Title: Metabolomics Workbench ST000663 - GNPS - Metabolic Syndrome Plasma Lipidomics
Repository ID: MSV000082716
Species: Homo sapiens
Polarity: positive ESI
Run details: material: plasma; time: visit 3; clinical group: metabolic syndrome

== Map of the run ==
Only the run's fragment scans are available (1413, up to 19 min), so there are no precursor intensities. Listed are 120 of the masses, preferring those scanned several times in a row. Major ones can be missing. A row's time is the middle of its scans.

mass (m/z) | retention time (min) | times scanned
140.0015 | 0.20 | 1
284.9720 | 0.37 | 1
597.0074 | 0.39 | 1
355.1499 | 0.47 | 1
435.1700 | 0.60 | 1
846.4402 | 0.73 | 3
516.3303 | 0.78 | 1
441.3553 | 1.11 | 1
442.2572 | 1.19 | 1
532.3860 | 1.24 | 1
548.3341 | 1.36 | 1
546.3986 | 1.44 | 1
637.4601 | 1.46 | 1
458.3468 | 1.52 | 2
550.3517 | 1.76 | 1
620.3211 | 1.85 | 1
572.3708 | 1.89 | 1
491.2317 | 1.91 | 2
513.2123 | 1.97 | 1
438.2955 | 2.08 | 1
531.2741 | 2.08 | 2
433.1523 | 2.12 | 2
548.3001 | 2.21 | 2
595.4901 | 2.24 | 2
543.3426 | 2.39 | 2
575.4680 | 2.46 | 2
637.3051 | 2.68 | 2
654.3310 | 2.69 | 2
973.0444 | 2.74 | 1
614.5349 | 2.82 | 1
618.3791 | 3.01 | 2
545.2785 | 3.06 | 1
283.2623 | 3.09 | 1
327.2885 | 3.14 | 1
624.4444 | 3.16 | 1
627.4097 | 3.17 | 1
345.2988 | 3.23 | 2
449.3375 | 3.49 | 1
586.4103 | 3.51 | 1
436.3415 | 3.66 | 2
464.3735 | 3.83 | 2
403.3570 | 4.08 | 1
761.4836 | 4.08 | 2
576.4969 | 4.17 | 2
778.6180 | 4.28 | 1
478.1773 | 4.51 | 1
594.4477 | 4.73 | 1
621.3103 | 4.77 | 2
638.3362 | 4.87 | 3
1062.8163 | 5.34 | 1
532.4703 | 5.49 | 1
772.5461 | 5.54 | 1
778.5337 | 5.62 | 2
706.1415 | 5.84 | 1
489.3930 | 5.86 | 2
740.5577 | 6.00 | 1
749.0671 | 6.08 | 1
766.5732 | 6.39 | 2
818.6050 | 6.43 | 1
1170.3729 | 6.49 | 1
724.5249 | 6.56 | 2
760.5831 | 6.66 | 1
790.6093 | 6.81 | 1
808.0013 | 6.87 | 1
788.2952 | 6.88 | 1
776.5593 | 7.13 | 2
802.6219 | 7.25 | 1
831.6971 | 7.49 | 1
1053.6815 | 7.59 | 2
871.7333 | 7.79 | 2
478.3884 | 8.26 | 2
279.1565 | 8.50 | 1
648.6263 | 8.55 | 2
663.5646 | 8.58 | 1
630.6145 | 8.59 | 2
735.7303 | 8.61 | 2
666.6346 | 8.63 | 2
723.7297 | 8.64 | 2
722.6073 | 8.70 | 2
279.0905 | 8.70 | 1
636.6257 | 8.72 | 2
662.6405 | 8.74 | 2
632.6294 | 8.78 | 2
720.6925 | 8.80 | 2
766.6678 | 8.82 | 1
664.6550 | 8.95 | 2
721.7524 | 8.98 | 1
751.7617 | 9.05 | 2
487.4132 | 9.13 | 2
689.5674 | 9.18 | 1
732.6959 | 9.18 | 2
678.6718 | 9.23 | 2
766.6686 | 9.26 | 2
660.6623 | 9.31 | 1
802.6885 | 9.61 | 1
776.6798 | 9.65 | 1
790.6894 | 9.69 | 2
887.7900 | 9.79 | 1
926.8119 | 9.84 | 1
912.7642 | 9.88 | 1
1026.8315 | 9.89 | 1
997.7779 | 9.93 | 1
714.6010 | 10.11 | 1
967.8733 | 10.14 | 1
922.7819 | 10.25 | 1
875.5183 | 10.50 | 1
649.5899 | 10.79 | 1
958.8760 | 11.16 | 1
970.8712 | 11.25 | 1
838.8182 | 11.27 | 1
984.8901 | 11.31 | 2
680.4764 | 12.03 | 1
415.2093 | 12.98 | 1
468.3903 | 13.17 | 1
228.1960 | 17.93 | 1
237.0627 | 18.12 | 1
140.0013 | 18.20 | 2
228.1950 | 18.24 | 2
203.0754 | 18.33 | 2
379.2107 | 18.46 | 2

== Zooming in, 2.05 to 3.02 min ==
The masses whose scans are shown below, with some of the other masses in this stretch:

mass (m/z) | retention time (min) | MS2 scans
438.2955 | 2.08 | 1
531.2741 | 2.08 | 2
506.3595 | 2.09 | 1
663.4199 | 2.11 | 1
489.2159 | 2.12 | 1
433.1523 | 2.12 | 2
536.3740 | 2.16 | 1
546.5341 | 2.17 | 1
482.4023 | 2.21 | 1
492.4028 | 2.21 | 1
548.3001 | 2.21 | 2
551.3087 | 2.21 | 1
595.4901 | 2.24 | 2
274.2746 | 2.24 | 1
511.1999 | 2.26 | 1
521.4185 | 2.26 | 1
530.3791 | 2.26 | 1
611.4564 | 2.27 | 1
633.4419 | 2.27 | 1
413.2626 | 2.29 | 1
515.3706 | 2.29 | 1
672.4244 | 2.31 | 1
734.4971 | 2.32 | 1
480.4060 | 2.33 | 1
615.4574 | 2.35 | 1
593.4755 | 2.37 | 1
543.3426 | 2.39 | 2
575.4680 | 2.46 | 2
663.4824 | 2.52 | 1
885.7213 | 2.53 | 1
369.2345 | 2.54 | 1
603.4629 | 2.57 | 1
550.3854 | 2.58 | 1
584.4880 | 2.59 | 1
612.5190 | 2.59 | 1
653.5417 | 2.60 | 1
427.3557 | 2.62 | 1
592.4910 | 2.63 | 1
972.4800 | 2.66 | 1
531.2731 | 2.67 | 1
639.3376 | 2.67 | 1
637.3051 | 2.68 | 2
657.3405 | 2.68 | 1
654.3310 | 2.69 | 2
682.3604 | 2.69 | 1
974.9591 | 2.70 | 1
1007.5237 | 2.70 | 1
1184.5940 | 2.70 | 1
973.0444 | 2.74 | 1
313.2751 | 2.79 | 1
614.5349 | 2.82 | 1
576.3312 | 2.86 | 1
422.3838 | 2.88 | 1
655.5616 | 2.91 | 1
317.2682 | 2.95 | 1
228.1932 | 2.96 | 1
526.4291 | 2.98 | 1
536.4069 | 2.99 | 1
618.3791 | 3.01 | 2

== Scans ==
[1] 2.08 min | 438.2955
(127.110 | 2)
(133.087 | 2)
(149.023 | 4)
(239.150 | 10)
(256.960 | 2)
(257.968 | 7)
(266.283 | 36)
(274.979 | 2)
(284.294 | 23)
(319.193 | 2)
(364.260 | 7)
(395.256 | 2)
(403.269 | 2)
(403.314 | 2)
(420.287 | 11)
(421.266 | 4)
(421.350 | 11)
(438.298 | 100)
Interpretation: Likely the lipid LPE O-16:1 (C21H44NO6P, [M+H]+). (p = 0.87).
Peaks:
m/z 438.298 C21H45NO6P+ precursor
m/z 420.287 C21H43NO5P+ loss of H2O
m/z 395.256 C19H40O6P+ loss of C2H5N
m/z 364.260 C18H39NO4P+ loss of C3H6O2
m/z 284.294 C18H38NO+
m/z 266.283 C18H36N+
m/z 149.023 C8H5O3+

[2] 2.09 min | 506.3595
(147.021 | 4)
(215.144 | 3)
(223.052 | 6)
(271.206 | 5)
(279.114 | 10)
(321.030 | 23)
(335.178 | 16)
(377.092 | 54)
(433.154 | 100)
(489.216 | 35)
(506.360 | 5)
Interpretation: Tentative composition C26H53NO6P+. Some main peaks are unassigned, so the spectrum may be mixed.

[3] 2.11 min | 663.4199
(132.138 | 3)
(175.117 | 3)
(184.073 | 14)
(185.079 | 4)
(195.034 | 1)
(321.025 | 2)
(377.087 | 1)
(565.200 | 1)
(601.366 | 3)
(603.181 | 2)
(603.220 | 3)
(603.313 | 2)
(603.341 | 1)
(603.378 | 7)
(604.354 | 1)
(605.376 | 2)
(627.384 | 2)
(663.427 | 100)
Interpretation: By mass alone: 132.138 C7H18NO+. No confident formula. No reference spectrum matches.

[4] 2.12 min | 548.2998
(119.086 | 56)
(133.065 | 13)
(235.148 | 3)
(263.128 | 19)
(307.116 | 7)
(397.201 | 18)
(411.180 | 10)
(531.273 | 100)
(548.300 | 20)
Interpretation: Likely formula C33H38O6 ([M+NH4]+, ion C33H42NO6+). (p = 0.90).
Peaks:
m/z 548.300 C33H42NO6+ precursor
m/z 531.273 C33H39O6+ loss of NH3
m/z 411.180 C24H27O6+
m/z 397.201 C24H29O5+
m/z 307.116 C16H19O6+
m/z 263.128 C15H19O4+
m/z 133.065 C9H9O+
m/z 119.086 C9H11+

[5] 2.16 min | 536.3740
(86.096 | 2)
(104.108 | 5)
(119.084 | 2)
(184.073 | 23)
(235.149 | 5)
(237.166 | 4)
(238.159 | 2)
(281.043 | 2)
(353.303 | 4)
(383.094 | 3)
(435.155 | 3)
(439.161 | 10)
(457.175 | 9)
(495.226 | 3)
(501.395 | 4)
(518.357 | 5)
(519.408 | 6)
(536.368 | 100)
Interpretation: By mass alone: 104.108 C5H14NO+, 86.096 C5H12N+. Commonly read as 104.108 (choline), though other structures fit. No confident formula. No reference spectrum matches.

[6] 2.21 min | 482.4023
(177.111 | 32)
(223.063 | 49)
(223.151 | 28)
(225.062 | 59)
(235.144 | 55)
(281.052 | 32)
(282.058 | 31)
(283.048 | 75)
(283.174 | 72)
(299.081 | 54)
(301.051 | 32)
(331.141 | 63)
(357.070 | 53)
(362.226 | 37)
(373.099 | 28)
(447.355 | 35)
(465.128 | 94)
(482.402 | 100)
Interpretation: Composition C25H56NO7+; not identified further. A better scan would help confirm this.

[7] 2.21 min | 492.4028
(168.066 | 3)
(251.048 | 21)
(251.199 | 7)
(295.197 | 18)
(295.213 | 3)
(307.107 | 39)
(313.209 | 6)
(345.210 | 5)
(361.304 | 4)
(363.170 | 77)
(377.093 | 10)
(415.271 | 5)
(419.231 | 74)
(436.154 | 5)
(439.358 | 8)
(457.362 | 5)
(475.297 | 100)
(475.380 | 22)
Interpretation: Tentative composition C30H54NO4+. The call may need more than this one scan. Some main peaks are unassigned, so the spectrum may be mixed.

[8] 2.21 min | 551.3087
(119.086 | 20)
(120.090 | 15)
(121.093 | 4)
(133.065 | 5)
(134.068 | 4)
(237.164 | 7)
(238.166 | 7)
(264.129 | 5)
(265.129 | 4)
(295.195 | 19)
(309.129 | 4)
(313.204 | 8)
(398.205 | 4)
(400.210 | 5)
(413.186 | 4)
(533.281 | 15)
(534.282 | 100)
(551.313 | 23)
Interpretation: Neutral losses: NH3 to 534.282. By mass alone: 119.086 C9H11+. No confident formula. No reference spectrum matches.

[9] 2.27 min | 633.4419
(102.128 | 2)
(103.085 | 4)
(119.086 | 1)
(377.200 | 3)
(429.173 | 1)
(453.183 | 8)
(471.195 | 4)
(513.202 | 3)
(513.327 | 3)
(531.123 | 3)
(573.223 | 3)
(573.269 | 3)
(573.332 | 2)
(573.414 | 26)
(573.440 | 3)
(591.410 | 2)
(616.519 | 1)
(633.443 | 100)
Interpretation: By mass alone: 119.086 C9H11+, 102.128 C6H16N+. No confident formula. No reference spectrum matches.

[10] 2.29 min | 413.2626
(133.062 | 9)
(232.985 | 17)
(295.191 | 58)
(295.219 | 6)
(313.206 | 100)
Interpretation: Formula candidates: C21H37N2O6+ 0.17. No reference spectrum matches.

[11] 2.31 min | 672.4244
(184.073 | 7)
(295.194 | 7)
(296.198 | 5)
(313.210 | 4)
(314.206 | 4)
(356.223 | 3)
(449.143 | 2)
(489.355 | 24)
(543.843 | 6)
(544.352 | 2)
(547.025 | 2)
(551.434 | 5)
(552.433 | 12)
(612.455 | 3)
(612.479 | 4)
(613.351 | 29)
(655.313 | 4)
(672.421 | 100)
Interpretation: Tentative composition C33H64NNaO9P+. A better scan would help confirm this. (p = 0.64).
Peaks:
m/z 672.421 C33H64NNaO9P+ precursor
m/z 613.351 C30H55NaO9P+ loss of C3H9N
m/z 356.223 C22H30NO3+
m/z 295.194 C20H25NO+•

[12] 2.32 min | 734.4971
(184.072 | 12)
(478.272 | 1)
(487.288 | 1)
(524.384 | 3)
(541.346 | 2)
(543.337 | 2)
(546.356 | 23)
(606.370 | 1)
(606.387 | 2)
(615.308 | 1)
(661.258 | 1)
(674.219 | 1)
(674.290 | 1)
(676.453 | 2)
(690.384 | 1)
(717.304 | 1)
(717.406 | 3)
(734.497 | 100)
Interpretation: Formula candidates: C38H73NO10P+ 0.12. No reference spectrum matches.

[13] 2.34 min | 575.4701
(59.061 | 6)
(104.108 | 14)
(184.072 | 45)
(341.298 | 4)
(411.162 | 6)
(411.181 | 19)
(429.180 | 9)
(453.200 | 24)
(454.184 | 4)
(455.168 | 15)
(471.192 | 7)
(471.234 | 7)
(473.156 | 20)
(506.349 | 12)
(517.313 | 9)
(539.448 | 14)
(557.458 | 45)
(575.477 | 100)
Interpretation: Neutral losses: 2 H2O to 539.448. By mass alone: 104.108 C5H14NO+, 59.061 C2H7N2+. Commonly read as 104.108 (choline), though other structures fit. No confident formula. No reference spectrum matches.

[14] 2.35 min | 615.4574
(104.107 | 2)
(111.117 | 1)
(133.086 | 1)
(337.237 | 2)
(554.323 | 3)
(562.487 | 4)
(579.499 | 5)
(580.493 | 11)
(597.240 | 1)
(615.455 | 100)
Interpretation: Composition C36H64NaO6+; not identified further. Another ion of the same compound would help confirm this.

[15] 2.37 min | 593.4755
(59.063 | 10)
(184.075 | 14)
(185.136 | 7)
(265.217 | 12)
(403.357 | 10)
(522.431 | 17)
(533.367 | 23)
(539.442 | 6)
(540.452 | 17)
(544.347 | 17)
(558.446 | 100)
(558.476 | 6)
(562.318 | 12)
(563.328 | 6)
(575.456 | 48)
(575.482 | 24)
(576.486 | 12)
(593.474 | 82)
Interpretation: Tentative composition C36H65O6+. A better scan would help confirm this.

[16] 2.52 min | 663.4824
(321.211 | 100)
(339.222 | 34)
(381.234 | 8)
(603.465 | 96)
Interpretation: Neutral losses: C2H4O2 to 603.465. Formula candidates: C36H73O6P2+ 0.08. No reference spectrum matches.

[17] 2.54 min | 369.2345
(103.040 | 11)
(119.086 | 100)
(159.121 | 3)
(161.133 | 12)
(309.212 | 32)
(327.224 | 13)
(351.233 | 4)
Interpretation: Neutral losses: C2H2O to 327.224. By mass alone: 161.133 C12H17+, 119.086 C9H11+. No confident formula. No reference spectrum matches.

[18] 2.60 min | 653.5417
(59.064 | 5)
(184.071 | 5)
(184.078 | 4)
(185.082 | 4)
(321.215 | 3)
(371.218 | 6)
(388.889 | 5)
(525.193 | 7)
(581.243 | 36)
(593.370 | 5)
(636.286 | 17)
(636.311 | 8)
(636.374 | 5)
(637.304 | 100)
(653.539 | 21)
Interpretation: Tentative composition C38H73N2O6+. Another ion of the same compound would help confirm this. Some main peaks are unassigned, so the spectrum may be mixed.

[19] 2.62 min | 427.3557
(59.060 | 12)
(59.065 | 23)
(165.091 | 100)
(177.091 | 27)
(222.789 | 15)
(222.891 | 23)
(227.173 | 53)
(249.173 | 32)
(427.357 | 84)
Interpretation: Tentative composition C29H47O2+.

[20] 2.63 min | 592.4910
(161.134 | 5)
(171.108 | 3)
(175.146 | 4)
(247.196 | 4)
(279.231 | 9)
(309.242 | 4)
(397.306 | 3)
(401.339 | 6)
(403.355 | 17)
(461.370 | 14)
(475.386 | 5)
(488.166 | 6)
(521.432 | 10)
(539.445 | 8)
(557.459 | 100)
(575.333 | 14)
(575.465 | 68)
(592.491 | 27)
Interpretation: Likely formula C36H62O5 ([M+NH4]+, ion C36H66NO5+). (p = 0.90).
Peaks:
m/z 592.491 C36H66NO5+ precursor
m/z 575.465 C36H63O5+ loss of NH3
m/z 557.459 C36H61O4+ loss of H2O + NH3
m/z 539.445 C36H59O3+ loss of 2 H2O + NH3
m/z 521.432 C36H57O2+
m/z 403.355 C27H47O2+
m/z 401.339 C27H45O2+
m/z 279.231 C18H31O2+

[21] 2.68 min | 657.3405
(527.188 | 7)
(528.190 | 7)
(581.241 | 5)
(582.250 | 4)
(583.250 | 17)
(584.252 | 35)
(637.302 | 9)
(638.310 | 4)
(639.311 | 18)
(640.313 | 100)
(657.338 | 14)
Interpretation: Neutral losses: NH3 to 640.313. Formula candidates: C41H45N4O4+ 0.16; C28H53N2O15+ 0.16. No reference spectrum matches.

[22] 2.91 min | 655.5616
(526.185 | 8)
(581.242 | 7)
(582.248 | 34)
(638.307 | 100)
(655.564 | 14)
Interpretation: Tentative composition C38H75N2O6+. Another ion of the same compound would help confirm this. Some main peaks are unassigned, so the spectrum may be mixed.

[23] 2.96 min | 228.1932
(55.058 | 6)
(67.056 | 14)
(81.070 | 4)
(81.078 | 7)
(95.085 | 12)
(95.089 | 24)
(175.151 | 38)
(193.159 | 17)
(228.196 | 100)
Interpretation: Composition C13H26NO2+; not identified further. A better scan would help confirm this.

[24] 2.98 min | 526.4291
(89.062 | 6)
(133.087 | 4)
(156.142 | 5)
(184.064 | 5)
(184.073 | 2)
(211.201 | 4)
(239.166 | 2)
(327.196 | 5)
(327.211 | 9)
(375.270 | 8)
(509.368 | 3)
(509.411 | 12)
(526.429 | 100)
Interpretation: Tentative composition C27H60NO8+. The call may need more than this one scan.

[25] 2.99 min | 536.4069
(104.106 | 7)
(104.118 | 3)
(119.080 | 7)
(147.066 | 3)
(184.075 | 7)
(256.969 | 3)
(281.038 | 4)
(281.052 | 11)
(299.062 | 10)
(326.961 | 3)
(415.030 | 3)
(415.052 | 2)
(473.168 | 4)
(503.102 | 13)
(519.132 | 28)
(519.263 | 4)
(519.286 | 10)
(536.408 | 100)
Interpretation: By mass alone: 119.080 C4H11N2O2+, 104.118 C4H14N3+, 104.106 C5H14NO+. Commonly read as 104.106 (choline), though other structures fit. No confident formula. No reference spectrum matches.

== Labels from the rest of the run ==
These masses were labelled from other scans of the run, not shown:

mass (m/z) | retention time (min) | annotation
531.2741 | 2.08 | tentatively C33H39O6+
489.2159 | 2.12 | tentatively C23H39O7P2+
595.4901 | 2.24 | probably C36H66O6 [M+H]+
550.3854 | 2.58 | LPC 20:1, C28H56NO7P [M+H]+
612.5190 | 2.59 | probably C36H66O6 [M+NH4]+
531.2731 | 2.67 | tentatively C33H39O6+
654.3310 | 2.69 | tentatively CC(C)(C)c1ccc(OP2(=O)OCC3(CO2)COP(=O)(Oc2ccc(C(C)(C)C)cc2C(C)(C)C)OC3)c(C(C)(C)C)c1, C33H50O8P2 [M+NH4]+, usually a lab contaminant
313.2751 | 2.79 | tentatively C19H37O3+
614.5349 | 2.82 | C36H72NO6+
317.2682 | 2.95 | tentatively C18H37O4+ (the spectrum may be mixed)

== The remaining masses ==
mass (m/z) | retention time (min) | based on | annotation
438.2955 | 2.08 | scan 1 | likely LPE O-16:1, C21H44NO6P [M+H]+
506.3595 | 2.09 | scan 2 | tentatively C26H53NO6P+ (the spectrum may be mixed)
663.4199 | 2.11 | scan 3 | not assigned
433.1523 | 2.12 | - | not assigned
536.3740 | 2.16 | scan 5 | not assigned
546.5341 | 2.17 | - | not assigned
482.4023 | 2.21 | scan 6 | probably C25H56NO7+
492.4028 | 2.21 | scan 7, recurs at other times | tentatively C30H54NO4+ (the spectrum may be mixed) (perhaps background, or a peak's tail)
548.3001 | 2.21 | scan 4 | probably C33H38O6 [M+NH4]+
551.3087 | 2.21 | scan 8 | not assigned
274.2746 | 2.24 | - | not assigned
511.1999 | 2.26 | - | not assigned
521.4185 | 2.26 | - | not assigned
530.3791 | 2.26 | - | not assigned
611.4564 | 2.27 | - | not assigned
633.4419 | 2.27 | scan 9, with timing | probably [M+K]+ of the molecule that gives 595.4901 (C36H66O6)
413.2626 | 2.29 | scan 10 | not assigned
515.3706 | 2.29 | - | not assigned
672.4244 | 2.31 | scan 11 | tentatively C33H64NNaO9P+
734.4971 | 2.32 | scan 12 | not assigned
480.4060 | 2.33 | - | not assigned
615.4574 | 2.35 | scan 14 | probably C36H64NaO6+
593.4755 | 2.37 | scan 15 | tentatively C36H65O6+
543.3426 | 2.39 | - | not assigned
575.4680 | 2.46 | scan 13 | not assigned
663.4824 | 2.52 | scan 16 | not assigned
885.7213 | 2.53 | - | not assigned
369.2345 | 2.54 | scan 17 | not assigned
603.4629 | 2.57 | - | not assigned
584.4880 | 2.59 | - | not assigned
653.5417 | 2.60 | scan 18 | tentatively C38H73N2O6+ (the spectrum may be mixed)
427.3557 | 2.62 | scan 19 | tentatively C29H47O2+
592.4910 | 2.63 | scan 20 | probably C36H62O5 [M+NH4]+
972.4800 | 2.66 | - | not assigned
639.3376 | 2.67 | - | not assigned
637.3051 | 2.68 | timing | probably [M+H]+ of the molecule that gives 654.3310 (C33H50O8P2), usually a lab contaminant
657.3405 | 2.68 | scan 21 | not assigned
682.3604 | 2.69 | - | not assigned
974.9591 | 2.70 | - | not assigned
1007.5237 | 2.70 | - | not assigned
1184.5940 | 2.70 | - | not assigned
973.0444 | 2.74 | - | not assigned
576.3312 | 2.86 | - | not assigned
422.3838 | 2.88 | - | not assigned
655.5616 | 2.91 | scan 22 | tentatively C38H75N2O6+ (the spectrum may be mixed)
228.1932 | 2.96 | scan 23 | probably C13H26NO2+
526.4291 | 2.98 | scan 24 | tentatively C27H60NO8+
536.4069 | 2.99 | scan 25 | not assigned
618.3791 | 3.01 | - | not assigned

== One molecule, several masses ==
- At 2.24 min, 2 masses probably come from one molecule, C36H66O6: 595.4901 [M+H]+ and 633.4419 [M+K]+.
- At 2.69 min, 2 masses probably come from one molecule, tentatively CC(C)(C)c1ccc(OP2(=O)OCC3(CO2)COP(=O)(Oc2ccc(C(C)(C)C)cc2C(C)(C)C)OC3)c(C(C)(C)C)c1 (C33H50O8P2), usually a lab contaminant: 654.3310 [M+NH4]+ and 637.3051 [M+H]+.